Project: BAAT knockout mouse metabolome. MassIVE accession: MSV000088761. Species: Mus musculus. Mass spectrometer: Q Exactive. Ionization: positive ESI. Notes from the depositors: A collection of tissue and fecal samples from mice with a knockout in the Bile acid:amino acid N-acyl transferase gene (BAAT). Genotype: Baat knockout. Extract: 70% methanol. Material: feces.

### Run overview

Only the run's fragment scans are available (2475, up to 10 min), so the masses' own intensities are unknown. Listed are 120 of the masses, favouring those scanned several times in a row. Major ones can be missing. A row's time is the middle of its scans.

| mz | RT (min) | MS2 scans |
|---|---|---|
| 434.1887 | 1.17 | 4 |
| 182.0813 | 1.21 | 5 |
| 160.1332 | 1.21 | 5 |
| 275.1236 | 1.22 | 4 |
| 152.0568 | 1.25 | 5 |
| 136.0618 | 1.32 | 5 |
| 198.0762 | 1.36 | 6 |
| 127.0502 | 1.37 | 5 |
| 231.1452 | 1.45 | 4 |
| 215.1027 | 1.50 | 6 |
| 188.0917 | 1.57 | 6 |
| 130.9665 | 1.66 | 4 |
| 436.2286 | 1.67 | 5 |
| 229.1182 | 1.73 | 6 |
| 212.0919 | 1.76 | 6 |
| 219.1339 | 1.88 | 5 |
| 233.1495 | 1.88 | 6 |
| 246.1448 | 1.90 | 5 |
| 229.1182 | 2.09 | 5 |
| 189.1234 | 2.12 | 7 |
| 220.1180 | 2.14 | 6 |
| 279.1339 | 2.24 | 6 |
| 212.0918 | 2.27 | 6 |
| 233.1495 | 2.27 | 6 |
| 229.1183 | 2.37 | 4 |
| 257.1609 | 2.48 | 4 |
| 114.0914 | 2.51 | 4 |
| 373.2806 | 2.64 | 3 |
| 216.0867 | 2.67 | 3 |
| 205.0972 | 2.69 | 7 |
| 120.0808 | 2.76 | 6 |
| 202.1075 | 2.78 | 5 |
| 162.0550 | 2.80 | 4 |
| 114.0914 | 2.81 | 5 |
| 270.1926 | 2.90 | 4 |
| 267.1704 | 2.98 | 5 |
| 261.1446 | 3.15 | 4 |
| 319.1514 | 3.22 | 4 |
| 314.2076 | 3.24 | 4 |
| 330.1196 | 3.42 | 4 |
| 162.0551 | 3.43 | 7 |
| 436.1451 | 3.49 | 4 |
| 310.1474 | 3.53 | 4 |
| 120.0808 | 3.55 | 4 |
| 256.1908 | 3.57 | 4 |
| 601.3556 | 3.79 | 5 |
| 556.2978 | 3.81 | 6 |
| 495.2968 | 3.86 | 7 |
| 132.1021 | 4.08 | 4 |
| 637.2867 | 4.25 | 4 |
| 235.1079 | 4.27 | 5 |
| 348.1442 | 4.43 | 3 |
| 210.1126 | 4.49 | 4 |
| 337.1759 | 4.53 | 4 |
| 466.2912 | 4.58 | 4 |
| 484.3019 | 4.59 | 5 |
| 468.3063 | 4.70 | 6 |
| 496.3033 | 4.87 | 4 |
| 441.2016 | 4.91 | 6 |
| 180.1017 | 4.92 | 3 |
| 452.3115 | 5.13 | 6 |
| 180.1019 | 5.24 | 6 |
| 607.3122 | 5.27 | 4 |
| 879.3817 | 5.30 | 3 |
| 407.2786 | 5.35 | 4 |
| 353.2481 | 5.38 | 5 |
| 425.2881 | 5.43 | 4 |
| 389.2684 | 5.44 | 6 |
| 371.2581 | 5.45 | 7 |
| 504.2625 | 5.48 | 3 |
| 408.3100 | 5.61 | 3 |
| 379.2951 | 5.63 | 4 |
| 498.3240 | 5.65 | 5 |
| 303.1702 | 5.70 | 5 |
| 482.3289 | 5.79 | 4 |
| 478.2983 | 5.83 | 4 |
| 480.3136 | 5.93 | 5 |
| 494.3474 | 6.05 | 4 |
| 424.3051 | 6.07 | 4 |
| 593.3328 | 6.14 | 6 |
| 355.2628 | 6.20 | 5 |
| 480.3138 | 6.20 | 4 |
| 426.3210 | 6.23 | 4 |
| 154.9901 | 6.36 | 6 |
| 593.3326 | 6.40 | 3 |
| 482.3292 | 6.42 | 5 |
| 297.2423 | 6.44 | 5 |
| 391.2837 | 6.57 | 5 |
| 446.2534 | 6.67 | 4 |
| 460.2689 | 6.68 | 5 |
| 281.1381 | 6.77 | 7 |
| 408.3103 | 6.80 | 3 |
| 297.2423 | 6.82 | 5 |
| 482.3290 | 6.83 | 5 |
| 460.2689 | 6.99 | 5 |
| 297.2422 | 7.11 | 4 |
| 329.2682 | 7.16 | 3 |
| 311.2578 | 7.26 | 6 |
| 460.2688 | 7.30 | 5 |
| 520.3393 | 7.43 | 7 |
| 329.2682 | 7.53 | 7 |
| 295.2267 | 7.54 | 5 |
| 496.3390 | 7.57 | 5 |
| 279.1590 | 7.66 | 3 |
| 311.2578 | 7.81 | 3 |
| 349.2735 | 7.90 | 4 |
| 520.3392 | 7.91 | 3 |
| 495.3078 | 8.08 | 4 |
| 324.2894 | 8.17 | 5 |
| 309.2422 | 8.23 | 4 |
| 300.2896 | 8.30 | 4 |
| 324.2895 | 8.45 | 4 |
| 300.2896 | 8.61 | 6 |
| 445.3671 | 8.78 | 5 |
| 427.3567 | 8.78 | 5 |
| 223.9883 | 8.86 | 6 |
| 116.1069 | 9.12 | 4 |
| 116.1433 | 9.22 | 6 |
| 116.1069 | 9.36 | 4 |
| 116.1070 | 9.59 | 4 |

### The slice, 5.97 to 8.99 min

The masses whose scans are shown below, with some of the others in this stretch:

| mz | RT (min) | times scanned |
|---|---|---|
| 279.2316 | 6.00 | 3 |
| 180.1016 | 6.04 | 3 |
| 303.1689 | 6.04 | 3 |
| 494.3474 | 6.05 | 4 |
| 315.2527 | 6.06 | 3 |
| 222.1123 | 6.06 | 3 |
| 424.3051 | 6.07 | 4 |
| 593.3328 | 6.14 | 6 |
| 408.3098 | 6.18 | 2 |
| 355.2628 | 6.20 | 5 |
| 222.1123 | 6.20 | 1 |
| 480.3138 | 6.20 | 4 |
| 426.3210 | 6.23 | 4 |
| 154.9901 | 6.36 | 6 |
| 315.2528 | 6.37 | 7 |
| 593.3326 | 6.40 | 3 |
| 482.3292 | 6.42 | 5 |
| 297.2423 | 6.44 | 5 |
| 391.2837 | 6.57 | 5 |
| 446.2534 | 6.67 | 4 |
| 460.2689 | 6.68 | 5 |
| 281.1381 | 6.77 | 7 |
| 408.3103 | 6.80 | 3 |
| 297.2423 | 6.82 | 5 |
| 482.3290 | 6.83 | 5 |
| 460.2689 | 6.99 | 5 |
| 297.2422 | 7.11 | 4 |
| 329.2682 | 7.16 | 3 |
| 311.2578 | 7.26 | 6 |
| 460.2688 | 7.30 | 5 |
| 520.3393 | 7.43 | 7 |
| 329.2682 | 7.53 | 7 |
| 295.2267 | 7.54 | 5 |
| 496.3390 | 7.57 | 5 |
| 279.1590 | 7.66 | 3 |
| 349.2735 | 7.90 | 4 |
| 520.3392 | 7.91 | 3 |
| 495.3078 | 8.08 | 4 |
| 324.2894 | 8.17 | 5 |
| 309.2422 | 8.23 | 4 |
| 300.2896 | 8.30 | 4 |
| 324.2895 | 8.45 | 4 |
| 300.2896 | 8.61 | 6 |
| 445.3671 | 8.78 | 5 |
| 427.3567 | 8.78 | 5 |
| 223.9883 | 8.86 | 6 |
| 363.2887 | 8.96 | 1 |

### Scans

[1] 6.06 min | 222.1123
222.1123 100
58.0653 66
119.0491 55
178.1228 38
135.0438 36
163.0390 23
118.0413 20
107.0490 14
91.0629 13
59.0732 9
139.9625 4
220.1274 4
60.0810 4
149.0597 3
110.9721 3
Ion formula C12H16NO3+; adduct and structure open.
Fragment ions: 222.1123: precursor; 178.1228: C11H16NO+ (loss of CO2); 163.0390: C9H7O3+ (loss of C3H9N); 149.0597: C9H9O2+ (loss of C3H7NO); 135.0438: C8H7O2+ (loss of C4H9NO); 119.0491: C8H7O+; 118.0413: C8H6O+•; 107.0490: C7H7O+; 60.0810: C3H10N+; 58.0653: C3H8N+

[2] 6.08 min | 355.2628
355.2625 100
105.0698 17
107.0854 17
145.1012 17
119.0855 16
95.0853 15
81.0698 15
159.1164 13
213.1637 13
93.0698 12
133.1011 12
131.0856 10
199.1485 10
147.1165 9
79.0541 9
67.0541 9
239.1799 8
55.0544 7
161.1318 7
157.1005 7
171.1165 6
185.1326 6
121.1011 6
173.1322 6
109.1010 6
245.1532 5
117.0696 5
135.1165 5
Ion formula C24H35O2+; adduct and structure open. Likely class: Steroids and steroid derivatives. Possibly formed in the source.
Fragment ions: 355.2625: precursor; 245.1532: C16H21O2+; 239.1799: C18H23+; 213.1637: C16H21+; 199.1485: C15H19+; 185.1326: C14H17+; 173.1322: C13H17+; 171.1165: C13H15+; 161.1318: C12H17+; 159.1164: C12H15+; 157.1005: C12H13+; 147.1165: C11H15+; 145.1012: C11H13+; 135.1165: C10H15+; 133.1011: C10H13+; 131.0856: C10H11+; 121.1011: C9H13+; 119.0855: C9H11+; 117.0696: C9H9+; 109.1010: C8H13+; 107.0854: C8H11+; 105.0698: C8H9+; 95.0853: C7H11+; 93.0698: C7H9+; 81.0698: C6H9+; 79.0541: C6H7+; 67.0541: C5H7+; 55.0544: C4H7+

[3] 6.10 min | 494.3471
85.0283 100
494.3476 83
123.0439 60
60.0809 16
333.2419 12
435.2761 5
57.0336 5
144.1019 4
acylcarnitine; CAR 21:4;O2; C28H47NO6; [M+H]+.
Fragment ions: 494.3476: precursor; 333.2419: C21H33O3+; 144.1019: C7H14NO2+; 123.0439: C7H7O2+; 85.0283: C4H5O2+; 60.0809: C3H10N+; 57.0336: C3H5O+

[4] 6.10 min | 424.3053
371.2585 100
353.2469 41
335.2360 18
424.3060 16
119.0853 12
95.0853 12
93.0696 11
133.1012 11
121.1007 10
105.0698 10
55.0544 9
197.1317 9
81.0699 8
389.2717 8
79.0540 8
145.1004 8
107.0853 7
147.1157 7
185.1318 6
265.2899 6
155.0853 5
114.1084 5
Tentative: 3-Dehydrocholic acid (C24H38O5, [M+NH4]+), CC(CCC(=O)O)C1CCC2C3C(O)CC4CC(=O)CCC4(C)C3CC(O)C12C, or a close isomer. Class: Lipids and lipid-like molecules / Steroids and steroid derivatives.
Fragment ions: 424.3060: precursor; 371.2585: C24H35O3+ (loss of 2 H2O + NH3); 353.2469: C24H33O2+; 335.2360: C24H31O+; 197.1317: C15H17+; 185.1318: C14H17+; 145.1004: C11H13+; 133.1012: C10H13+; 121.1007: C9H13+; 119.0853: C9H11+; 107.0853: C8H11+; 105.0698: C8H9+; 95.0853: C7H11+; 93.0696: C7H9+; 81.0699: C6H9+; 79.0540: C6H7+; 55.0544: C4H7+

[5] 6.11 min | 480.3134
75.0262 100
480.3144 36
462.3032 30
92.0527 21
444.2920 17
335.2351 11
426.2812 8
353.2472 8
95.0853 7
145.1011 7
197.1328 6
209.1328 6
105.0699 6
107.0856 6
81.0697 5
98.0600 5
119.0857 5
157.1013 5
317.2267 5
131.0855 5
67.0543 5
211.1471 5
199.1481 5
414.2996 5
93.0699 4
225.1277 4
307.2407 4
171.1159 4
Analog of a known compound (CSCCNC1CCC2(C)C(C1)CC(O)C1C2CC(O)C2(C)C(C(C)CCC(=O)O)CCC12); mass difference -2.0157, -H2. That gives C27H45NO4S ([M+H]+). The link is tentative.
Fragment ions: 480.3144: precursor; 462.3032: C27H44NO3S+ (loss of H2O); 444.2920: C27H42NO2S+ (loss of 2 H2O); 353.2472: C24H33O2+; 317.2267: C24H29+; 225.1277: C16H17O+; 211.1471: C16H19+; 209.1328: C16H17+; 199.1481: C15H19+; 197.1328: C15H17+; 171.1159: C13H15+; 157.1013: C12H13+; 145.1011: C11H13+; 131.0855: C10H11+; 119.0857: C9H11+; 107.0856: C8H11+; 105.0699: C8H9+; 95.0853: C7H11+; 93.0699: C7H9+; 92.0527: C3H10NS+; 81.0697: C6H9+; 75.0262: C3H7S+; 67.0543: C5H7+

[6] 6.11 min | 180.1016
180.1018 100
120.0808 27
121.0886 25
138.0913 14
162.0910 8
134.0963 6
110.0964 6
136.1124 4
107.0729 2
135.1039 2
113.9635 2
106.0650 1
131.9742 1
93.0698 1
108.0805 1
Ion formula C10H14NO2+; adduct and structure open. Likely class: Pyridines and derivatives.
Fragment ions: 180.1018: precursor; 162.0910: C10H12NO+ (loss of H2O); 138.0913: C8H12NO+ (loss of C2H2O); 136.1124: C9H14N+ (loss of CO2); 134.0963: C9H12N+ (loss of CH2O2); 121.0886: C8H11N+•; 120.0808: C8H10N+ (loss of C2H4O2); 110.0964: C7H12N+ (loss of C3H2O2); 108.0805: C7H10N+ (loss of C3H4O2); 106.0650: C7H8N+ (loss of C3H6O2); 93.0698: C7H9+ (loss of C3H5NO2)

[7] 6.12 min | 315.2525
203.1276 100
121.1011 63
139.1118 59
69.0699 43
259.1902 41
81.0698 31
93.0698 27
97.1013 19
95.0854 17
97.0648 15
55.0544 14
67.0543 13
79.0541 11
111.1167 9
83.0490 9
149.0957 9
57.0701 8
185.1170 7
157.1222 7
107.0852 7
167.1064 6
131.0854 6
[M+H]+ of Dibutyl sebacate (C18H34O4); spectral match. C(CCCCCC(=O)OCCCC)CCC(=O)OCCCC. Compound class: Lipids and lipid-like molecules > Fatty Acyls.
Fragment ions: 259.1902: C14H27O4+ (*OC(=O)CCCCCCCCC(=O)OCCCC); 203.1276: C10H19O4+; 185.1170: C10H17O3+; 167.1064: C10H15O2+; 157.1222: C9H17O2+ (*CCCCC(=O)OCCCC); 149.0957: C10H13O+; 139.1118: C9H15O+; 131.0854: C10H11+; 121.1011: C9H13+; 111.1167: C8H15+; 107.0852: C8H11+; 97.1013: C7H13+; 97.0648: C6H9O+; 95.0854: C7H11+; 93.0698: C7H9+; 83.0490: C5H7O+; 81.0698: C6H9+; 79.0541: C6H7+; 69.0699: C5H9+; 67.0543: C5H7+; 57.0701: C4H9+ (*CCCC); 55.0544: C4H7+

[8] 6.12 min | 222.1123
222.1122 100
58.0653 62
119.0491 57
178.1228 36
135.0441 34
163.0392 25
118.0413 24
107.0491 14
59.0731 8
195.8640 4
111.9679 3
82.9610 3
Ion formula C12H16NO3+; adduct and structure open.
Fragment ions: 222.1122: precursor; 178.1228: C11H16NO+ (loss of CO2); 163.0392: C9H7O3+ (loss of C3H9N); 135.0441: C8H7O2+ (loss of C4H9NO); 119.0491: C8H7O+; 118.0413: C8H6O+•; 107.0491: C7H7O+; 58.0653: C3H8N+

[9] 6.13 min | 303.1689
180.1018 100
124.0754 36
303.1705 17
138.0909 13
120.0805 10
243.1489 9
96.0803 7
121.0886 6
Ion formula C17H23N2O3+; adduct and structure open.
Fragment ions: 303.1705: precursor; 243.1489: C15H19N2O+ (loss of C2H4O2); 180.1018: C10H14NO2+; 138.0909: C8H12NO+; 124.0754: C7H10NO+; 120.0805: C8H10N+; 96.0803: C6H10N+

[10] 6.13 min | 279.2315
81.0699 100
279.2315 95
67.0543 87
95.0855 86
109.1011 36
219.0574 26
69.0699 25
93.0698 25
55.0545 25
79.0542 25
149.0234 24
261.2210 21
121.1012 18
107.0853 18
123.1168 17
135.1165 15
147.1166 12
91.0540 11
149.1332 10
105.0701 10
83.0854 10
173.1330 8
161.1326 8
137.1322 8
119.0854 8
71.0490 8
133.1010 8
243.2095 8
Ion formula C18H31O2+; adduct and structure open. Likely class: Fatty Acyls. Possibly formed in the source.
Fragment ions: 279.2315: precursor; 261.2210: C18H29O+ (loss of H2O); 161.1326: C12H17+; 149.1332: C11H17+; 147.1166: C11H15+; 137.1322: C10H17+; 135.1165: C10H15+; 133.1010: C10H13+; 123.1168: C9H15+; 121.1012: C9H13+; 119.0854: C9H11+; 109.1011: C8H13+; 107.0853: C8H11+; 105.0701: C8H9+; 95.0855: C7H11+; 93.0698: C7H9+; 91.0540: C7H7+; 83.0854: C6H11+; 81.0699: C6H9+; 79.0542: C6H7+; 71.0490: C4H7O+; 69.0699: C5H9+; 67.0543: C5H7+; 55.0545: C4H7+

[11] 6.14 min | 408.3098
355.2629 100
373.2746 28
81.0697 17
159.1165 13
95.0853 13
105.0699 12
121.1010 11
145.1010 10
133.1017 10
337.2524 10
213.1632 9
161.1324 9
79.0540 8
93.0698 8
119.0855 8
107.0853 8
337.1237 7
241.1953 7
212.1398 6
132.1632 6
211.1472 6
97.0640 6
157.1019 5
Ion formula C24H42NO4+; adduct and structure open. Likely class: Steroids and steroid derivatives.
Fragment ions: 373.2746: C24H37O3+ (loss of H2O + NH3); 355.2629: C24H35O2+ (loss of 2 H2O + NH3); 337.2524: C24H33O+; 213.1632: C16H21+; 211.1472: C16H19+; 161.1324: C12H17+; 159.1165: C12H15+; 157.1019: C12H13+; 145.1010: C11H13+; 133.1017: C10H13+; 121.1010: C9H13+; 119.0855: C9H11+; 107.0853: C8H11+; 105.0699: C8H9+; 97.0640: C6H9O+; 95.0853: C7H11+; 93.0698: C7H9+; 81.0697: C6H9+; 79.0540: C6H7+
Chance of each structure for C24H38O4 [M+NH4]+: Apocholic acid, CC(CCC(=O)O)C1CCC2=C3CCC4CC(O)CCC4(C)C3CC(O)C21C 0.37; 7alpha-hydroxy-3-oxo-5beta-cholan-24-oate, CC(CCC(=O)O)C1CCC2C3C(O)CC4CC(=O)CCC4(C)C3CCC12C 0.07; not listed 0.56

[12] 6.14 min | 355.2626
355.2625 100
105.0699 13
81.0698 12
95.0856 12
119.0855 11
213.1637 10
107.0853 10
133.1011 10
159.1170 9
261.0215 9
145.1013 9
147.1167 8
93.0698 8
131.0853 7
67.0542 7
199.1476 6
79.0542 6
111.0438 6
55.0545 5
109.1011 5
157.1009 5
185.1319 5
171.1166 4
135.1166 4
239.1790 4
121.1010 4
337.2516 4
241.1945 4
Ion formula C24H35O2+; adduct and structure open. Likely class: Steroids and steroid derivatives. Possibly formed in the source.
Fragment ions: 355.2625: precursor; 337.2516: C24H33O+ (loss of H2O); 241.1945: C18H25+; 239.1790: C18H23+; 213.1637: C16H21+; 199.1476: C15H19+; 185.1319: C14H17+; 171.1166: C13H15+; 159.1170: C12H15+; 157.1009: C12H13+; 147.1167: C11H15+; 145.1013: C11H13+; 135.1166: C10H15+; 133.1011: C10H13+; 131.0853: C10H11+; 121.1010: C9H13+; 119.0855: C9H11+; 111.0438: C6H7O2+; 109.1011: C8H13+; 107.0853: C8H11+; 105.0699: C8H9+; 95.0856: C7H11+; 93.0698: C7H9+; 81.0698: C6H9+; 79.0542: C6H7+; 67.0542: C5H7+; 55.0545: C4H7+

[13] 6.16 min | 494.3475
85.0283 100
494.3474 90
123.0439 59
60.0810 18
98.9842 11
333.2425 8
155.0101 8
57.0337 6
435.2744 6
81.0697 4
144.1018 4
acylcarnitine; CAR 21:4;O2; C28H47NO6; [M+H]+.
Fragment ions: 494.3474: precursor; 435.2744: C25H39O6+ (loss of C3H9N); 333.2425: C21H33O3+; 144.1018: C7H14NO2+; 123.0439: C7H7O2+; 85.0283: C4H5O2+; 81.0697: C6H9+; 60.0810: C3H10N+; 57.0337: C3H5O+

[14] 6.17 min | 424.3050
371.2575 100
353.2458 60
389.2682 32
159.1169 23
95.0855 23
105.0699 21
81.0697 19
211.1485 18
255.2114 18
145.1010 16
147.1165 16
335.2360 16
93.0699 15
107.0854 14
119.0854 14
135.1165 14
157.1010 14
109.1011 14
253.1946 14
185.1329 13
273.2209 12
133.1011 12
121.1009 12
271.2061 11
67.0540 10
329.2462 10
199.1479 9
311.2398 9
C24H42NO5+; most likely C24H38O5 as [M+NH4]+. No structure assigned. Likely class: Steroids and steroid derivatives.
Fragment ions: 389.2682: C24H37O4+ (loss of H2O + NH3); 371.2575: C24H35O3+ (loss of 2 H2O + NH3); 335.2360: C24H31O+; 329.2462: C22H33O2+; 273.2209: C19H29O+; 211.1485: C16H19+; 199.1479: C15H19+; 185.1329: C14H17+; 159.1169: C12H15+; 157.1010: C12H13+; 147.1165: C11H15+; 145.1010: C11H13+; 135.1165: C10H15+; 133.1011: C10H13+; 121.1009: C9H13+; 119.0854: C9H11+; 109.1011: C8H13+; 107.0854: C8H11+; 105.0699: C8H9+; 95.0855: C7H11+; 93.0699: C7H9+; 81.0697: C6H9+; 67.0540: C5H7+
Chance of each structure for C24H38O5 [M+NH4]+: 3-Dehydrocholic acid, CC(CCC(=O)O)C1CCC2C3C(O)CC4CC(=O)CCC4(C)C3CC(O)C12C 0.16; CC1(C2C(O)CC3(O)C4CCC5CC(O)CCC5(C)C4CCC23C)COC(=O)C1 0.04; CC(=O)C1(O)C(C)CC2C3CCC4CC(O)(CC(=O)O)CCC4(C)C3CCC21C 0.03; not listed 0.77

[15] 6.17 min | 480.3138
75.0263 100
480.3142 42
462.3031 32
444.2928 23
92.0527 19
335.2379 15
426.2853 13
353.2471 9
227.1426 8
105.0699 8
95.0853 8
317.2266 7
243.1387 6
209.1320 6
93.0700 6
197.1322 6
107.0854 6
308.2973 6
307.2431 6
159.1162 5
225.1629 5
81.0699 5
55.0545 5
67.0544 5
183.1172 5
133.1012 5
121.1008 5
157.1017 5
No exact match. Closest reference: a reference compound, CSCCNC1CCC2(C)C(C1)CC(O)C1C2CC(O)C2(C)C(C(C)CCC(=O)O)CCC12 ([M+H]+ 482.3299), shifted by -2.0157 (-H2). That gives C27H45NO4S ([M+H]+). Reads as two fewer hydrogens (one more ring or double bond). The formula is firmer than the structure.
Fragment ions: 480.3142: precursor; 462.3031: C27H44NO3S+ (loss of H2O); 444.2928: C27H42NO2S+ (loss of 2 H2O); 353.2471: C24H33O2+; 335.2379: C24H31O+; 317.2266: C24H29+; 243.1387: C16H19O2+; 227.1426: C16H19O+; 225.1629: C17H21+; 209.1320: C16H17+; 197.1322: C15H17+; 183.1172: C14H15+; 159.1162: C12H15+; 157.1017: C12H13+; 133.1012: C10H13+; 121.1008: C9H13+; 107.0854: C8H11+; 105.0699: C8H9+; 95.0853: C7H11+; 93.0700: C7H9+; 92.0527: C3H10NS+; 81.0699: C6H9+; 75.0263: C3H7S+; 67.0544: C5H7+

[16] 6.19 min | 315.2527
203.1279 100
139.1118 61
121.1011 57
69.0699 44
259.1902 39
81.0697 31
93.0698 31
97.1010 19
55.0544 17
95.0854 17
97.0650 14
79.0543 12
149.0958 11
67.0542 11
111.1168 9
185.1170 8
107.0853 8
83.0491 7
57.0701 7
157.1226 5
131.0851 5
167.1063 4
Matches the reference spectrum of Dibutyl sebacate. Formula C18H34O4, ion [M+H]+, structure CCCCOC(=O)CCCCCCCCC(=O)OCCCC. Compound class: Fatty Acyls.
Fragment ions: 259.1902: C14H27O4+ (*OC(=O)CCCCCCCCC(=O)OCCCC); 203.1279: C10H19O4+; 185.1170: C10H17O3+; 167.1063: C10H15O2+; 157.1226: C9H17O2+ (*CCCCC(=O)OCCCC); 149.0958: C10H13O+; 139.1118: C9H15O+; 131.0851: C10H11+; 121.1011: C9H13+; 111.1168: C8H15+; 107.0853: C8H11+; 97.1010: C7H13+; 97.0650: C6H9O+; 95.0854: C7H11+; 93.0698: C7H9+; 83.0491: C5H7O+; 81.0697: C6H9+; 79.0543: C6H7+; 69.0699: C5H9+; 67.0542: C5H7+; 57.0701: C4H9+ (*CCCC); 55.0544: C4H7+

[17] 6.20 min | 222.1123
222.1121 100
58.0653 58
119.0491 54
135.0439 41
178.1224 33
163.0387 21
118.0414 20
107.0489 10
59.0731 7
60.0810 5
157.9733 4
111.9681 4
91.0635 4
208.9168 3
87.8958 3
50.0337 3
Ion formula C12H16NO3+; adduct and structure open.
Fragment ions: 222.1121: precursor; 178.1224: C11H16NO+ (loss of CO2); 163.0387: C9H7O3+ (loss of C3H9N); 135.0439: C8H7O2+ (loss of C4H9NO); 119.0491: C8H7O+; 118.0414: C8H6O+•; 107.0489: C7H7O+; 60.0810: C3H10N+; 58.0653: C3H8N+

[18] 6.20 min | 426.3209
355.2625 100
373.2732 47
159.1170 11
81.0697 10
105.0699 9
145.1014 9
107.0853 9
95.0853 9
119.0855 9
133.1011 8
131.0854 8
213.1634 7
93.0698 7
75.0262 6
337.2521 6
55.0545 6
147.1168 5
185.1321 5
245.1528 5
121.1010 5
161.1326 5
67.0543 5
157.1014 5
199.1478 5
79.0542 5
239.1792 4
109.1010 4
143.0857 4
C24H40O5, seen as [M+NH4]+. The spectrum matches cholic acid, CC(CCC(=O)O)C1CCC2C3C(O)CC4CC(O)CCC4(C)C3CC(O)C12C (MSI level 2). (Steroids and steroid derivatives).
Fragment ions: 373.2732: C24H37O3+ (loss of 2 H2O + NH3); 355.2625: C24H35O2+; 337.2521: C24H33O+; 213.1634: C16H21+; 199.1478: C15H19+; 185.1321: C14H17+; 161.1326: C12H17+; 159.1170: C12H15+; 157.1014: C12H13+; 147.1168: C11H15+; 145.1014: C11H13+; 143.0857: C11H11+; 133.1011: C10H13+; 131.0854: C10H11+; 121.1010: C9H13+; 119.0855: C9H11+; 109.1010: C8H13+; 107.0853: C8H11+; 105.0699: C8H9+; 95.0853: C7H11+; 93.0698: C7H9+; 81.0697: C6H9+; 79.0542: C6H7+; 67.0543: C5H7+; 55.0545: C4H7+

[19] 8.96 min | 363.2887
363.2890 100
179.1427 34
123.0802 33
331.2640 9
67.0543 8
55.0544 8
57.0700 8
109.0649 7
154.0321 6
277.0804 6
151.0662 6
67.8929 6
Best ion formula, uncertain: C23H39O3+.
Fragment ions: 363.2890: precursor; 331.2640: C22H35O2+ (loss of CH4O); 179.1427: C12H19O+; 123.0802: C8H11O+; 109.0649: C7H9O+; 67.0543: C5H7+; 57.0700: C4H9+; 55.0544: C4H7+
Chance of each structure for C23H38O3 [M+H]+: methyl 11-(3,4-dimethyl-5-pentylfuran-2-yl)undec-10-enoate, CCCCCc1oc(C=CCCCCCCCCC(=O)OC)c(C)c1C 0.16; C=C(C)C(=O)C(=C(CC)C(=O)COC)C(C)(C)CC=C(C)CC(C)(C)C 0.06; not listed 0.78

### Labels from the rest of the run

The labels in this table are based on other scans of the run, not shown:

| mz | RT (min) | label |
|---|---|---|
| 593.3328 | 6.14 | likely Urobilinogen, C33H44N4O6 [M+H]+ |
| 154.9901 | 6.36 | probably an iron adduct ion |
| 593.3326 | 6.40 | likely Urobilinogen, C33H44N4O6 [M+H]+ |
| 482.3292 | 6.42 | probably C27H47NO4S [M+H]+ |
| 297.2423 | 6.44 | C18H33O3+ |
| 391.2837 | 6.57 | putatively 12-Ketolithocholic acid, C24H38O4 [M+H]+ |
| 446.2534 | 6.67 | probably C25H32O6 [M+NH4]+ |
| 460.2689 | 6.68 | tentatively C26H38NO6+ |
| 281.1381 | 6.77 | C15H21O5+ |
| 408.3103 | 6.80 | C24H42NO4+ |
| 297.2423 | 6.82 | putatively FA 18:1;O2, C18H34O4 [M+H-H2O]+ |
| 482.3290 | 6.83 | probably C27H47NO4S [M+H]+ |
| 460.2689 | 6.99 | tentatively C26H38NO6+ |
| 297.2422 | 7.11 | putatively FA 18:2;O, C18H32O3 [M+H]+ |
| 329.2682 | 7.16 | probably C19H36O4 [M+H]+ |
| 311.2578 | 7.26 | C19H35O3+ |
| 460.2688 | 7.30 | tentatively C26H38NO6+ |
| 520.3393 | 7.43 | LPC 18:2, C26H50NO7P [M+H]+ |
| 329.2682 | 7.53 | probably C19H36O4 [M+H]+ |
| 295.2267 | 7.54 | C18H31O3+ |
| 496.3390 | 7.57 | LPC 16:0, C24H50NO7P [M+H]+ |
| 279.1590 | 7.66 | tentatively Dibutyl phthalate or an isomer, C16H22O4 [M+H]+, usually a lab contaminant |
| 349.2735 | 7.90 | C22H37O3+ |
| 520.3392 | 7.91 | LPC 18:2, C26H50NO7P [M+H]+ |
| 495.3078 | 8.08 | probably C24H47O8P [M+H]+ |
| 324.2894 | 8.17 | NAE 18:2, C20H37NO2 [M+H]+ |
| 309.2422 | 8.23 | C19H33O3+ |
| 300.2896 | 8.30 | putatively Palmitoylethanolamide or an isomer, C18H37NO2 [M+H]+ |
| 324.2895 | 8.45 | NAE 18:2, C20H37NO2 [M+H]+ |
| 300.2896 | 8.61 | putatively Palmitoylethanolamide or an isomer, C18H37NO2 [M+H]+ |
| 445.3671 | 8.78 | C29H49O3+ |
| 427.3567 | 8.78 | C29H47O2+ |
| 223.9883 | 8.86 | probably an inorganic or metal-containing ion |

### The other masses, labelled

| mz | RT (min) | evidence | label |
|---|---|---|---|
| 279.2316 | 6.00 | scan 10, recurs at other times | C18H31O2+ (perhaps background, or a peak's tail) |
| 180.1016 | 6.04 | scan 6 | C10H14NO2+ |
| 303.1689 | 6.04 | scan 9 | C17H23N2O3+ |
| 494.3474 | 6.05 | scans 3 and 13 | CAR 21:4;O2, C28H47NO6 [M+H]+ |
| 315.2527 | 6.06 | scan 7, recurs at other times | putatively Dibutyl sebacate, C18H34O4 [M+H]+, usually a lab contaminant (perhaps background, or a peak's tail) |
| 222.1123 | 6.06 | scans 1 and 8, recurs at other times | C12H16NO3+ (perhaps background, or a peak's tail) |
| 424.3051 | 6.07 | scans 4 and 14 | tentatively 3-Dehydrocholic acid or an isomer, C24H38O5 [M+NH4]+ |
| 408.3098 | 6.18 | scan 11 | C24H42NO4+ |
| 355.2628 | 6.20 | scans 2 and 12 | C24H35O2+ |
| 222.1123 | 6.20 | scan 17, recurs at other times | C12H16NO3+ (perhaps background, or a peak's tail) |
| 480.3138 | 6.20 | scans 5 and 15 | probably C27H45NO4S [M+H]+ |
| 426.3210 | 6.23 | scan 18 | putatively cholic acid, C24H40O5 [M+NH4]+ |
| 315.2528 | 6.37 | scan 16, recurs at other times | putatively Dibutyl sebacate, C18H34O4 [M+H]+, usually a lab contaminant (perhaps background, or a peak's tail) |
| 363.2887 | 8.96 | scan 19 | tentatively C23H39O3+ |